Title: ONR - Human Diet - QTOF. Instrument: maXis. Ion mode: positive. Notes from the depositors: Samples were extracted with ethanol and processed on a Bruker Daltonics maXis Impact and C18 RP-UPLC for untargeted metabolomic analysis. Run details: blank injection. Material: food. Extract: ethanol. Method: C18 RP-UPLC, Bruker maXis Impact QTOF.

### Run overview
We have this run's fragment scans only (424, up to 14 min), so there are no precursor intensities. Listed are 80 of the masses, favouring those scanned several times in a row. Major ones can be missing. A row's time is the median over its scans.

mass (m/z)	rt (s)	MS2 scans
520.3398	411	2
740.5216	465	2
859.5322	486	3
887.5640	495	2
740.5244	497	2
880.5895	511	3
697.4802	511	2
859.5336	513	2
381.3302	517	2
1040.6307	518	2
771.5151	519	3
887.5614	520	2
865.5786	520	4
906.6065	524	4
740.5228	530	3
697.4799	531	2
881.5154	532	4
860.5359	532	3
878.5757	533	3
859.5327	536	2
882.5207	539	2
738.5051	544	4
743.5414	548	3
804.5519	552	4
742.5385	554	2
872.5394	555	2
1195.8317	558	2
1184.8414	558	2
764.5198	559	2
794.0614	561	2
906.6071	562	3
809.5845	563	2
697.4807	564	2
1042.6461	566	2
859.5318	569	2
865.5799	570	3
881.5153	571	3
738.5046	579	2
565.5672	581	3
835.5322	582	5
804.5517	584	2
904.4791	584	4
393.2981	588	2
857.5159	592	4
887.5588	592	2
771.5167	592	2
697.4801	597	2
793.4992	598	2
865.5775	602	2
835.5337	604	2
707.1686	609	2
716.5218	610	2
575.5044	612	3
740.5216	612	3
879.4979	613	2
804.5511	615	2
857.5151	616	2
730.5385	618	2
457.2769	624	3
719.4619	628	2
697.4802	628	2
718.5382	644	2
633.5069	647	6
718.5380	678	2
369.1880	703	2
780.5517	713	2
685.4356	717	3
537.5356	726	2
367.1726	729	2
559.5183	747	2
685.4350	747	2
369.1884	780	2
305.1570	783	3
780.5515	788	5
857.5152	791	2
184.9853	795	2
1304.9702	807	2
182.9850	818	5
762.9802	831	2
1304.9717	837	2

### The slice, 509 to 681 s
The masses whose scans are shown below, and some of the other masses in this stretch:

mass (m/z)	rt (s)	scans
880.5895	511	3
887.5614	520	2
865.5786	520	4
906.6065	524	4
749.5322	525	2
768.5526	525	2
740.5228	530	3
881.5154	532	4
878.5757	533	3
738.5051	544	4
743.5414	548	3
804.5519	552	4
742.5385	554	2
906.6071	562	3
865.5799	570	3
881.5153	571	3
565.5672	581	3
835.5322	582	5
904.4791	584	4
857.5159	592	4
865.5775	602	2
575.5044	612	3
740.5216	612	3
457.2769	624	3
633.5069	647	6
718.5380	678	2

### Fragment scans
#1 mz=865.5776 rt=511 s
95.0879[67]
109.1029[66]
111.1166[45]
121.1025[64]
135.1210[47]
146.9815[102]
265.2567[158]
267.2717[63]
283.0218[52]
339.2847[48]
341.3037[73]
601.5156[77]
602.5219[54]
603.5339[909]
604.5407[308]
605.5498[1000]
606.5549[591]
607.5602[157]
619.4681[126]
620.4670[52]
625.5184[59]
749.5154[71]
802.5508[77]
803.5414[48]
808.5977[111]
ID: Assigned product ions: 619.4681 C34H68O7P+, 605.5498 C39H73O4+, 603.5339 C39H71O4+. Likely formula C45H85O13P ([M+H]+, ion C45H86O13P+). Estimated probability 0.92.

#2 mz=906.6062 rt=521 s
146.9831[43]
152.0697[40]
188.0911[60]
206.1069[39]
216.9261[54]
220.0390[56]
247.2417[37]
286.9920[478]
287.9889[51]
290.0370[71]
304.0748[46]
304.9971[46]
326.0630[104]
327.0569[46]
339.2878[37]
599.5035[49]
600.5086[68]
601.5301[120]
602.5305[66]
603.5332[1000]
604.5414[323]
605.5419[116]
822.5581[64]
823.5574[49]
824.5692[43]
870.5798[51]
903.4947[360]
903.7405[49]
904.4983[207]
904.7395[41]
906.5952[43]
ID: Assigned ions: 604.5414 C35H75NO4P+, 603.5332 C39H71O4+. Likely formula C47H88NO13P ([M+H]+, ion C47H89NO13P+). Estimated probability 0.96.

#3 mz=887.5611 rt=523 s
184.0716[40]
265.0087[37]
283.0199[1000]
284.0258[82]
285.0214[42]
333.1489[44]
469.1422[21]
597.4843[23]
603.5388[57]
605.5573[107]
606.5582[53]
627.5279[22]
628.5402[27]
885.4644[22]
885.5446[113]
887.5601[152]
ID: Elutes with scan 1, and together they fit one molecule, C45H85O13P, as [M+H]+ there and [M+Na]+ here. That would make the ion C45H85NaO13P+.

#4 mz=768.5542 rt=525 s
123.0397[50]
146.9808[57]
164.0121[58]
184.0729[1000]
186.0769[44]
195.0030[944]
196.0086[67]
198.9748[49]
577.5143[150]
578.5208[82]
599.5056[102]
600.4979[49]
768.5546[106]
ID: Assigned ions: 600.4979 C38H66NO4+, 599.5056 C39H67O4+, 184.0729 C5H15NO4P+. Best ion formula, uncertain: C43H79NO8P+.

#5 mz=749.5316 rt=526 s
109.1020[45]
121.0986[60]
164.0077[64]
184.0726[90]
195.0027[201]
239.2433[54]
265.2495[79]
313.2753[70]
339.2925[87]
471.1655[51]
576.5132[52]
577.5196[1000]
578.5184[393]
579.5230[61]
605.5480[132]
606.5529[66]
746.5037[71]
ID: Peaks explained: 577.5196 C37H69O4+, 109.1020 C8H13+. Likely formula C40H77O10P ([M+H]+, ion C40H78O10P+). Estimated probability 0.98. Class: Glycerophospholipids.

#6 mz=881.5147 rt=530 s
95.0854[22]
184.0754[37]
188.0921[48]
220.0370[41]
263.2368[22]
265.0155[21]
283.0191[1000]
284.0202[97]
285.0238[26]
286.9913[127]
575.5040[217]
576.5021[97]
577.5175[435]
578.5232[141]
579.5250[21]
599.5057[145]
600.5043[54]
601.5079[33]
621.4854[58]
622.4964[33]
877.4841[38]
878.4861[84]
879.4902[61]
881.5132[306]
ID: Fragments: 599.5057 C39H67O4+, 575.5040 C37H67O4+, 283.0191 C6H13NaO9P+. [M+Na]+ of PI 36:4, C45H79O13P. Estimated probability 0.95.

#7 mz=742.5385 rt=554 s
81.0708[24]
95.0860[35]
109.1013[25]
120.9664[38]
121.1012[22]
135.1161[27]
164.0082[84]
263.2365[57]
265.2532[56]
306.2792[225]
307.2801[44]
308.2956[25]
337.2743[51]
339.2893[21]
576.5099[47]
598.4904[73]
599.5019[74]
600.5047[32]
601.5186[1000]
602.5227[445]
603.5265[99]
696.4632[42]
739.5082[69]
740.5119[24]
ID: Level 3: PE 36:3 | C41H76NO8P | [M+H]+.

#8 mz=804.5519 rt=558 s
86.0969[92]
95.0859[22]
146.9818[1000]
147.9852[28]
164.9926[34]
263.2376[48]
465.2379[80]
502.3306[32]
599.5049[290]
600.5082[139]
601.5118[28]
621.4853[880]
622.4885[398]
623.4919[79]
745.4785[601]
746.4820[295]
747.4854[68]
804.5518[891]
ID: Assigned ions: 745.4785 C41H71NaO8P+, 599.5049 C39H67O4+, 465.2379 C23H39NaO6P+, 263.2376 C18H31O+, 146.9818 C2H5NaO4P+, 86.0969 C5H12N+. The ion is C44H80NNaO8P+. Estimated probability 0.98.

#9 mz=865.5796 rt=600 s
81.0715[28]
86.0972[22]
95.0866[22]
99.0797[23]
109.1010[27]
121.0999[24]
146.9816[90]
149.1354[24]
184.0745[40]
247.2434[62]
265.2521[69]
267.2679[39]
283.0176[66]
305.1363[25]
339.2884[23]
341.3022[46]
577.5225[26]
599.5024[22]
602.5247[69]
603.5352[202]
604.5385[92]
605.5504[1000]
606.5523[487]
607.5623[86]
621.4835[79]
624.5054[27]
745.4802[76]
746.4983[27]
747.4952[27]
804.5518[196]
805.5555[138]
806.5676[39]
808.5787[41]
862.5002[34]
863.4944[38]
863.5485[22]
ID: Likely formula C45H85O13P ([M+H]+, ion C45H86O13P+). Estimated probability 0.93.

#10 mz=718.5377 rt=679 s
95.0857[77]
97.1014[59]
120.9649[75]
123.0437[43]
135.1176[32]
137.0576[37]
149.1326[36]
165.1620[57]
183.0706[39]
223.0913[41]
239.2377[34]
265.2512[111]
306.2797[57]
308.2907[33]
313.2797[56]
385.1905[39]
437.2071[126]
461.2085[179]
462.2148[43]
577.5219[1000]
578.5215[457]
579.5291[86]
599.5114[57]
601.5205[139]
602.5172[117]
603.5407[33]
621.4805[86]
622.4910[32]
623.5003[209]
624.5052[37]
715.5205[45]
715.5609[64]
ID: Assigned ions: 623.5003 C34H72O7P+, 95.0857 C7H11+. Level 3: PE 34:1 | C39H76NO8P | [M+H]+. Sum composition; the individual chains are not resolved.

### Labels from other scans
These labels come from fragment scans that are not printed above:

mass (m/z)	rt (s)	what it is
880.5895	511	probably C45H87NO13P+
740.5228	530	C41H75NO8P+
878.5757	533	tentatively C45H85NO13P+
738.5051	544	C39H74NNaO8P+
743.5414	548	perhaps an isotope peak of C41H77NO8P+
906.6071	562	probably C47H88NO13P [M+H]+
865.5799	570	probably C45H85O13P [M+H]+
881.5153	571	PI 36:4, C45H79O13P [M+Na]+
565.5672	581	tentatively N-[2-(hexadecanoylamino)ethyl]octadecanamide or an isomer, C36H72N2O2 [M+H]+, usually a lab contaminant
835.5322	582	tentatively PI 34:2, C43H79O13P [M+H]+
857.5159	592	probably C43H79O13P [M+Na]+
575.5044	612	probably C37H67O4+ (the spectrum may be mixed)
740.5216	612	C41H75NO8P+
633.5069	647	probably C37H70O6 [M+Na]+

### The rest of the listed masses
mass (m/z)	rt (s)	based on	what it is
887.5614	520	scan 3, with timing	probably [M+Na]+ of the molecule that gives 865.5786 (C45H85O13P)
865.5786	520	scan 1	probably C45H85O13P [M+H]+
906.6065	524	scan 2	probably C47H88NO13P [M+H]+
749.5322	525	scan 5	probably C40H77O10P [M+H]+
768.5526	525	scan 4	tentatively C43H79NO8P+
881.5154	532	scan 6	PI 36:4, C45H79O13P [M+Na]+
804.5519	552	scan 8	C44H80NNaO8P+
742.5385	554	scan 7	PE 36:3, C41H76NO8P [M+H]+
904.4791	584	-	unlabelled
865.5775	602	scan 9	probably C45H85O13P [M+H]+
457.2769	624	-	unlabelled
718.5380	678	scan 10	PE 34:1, C39H76NO8P [M+H]+

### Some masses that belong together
- At 520 s, 2 masses probably come from one molecule, C45H85O13P: 865.5786 [M+H]+ and 887.5614 [M+Na]+.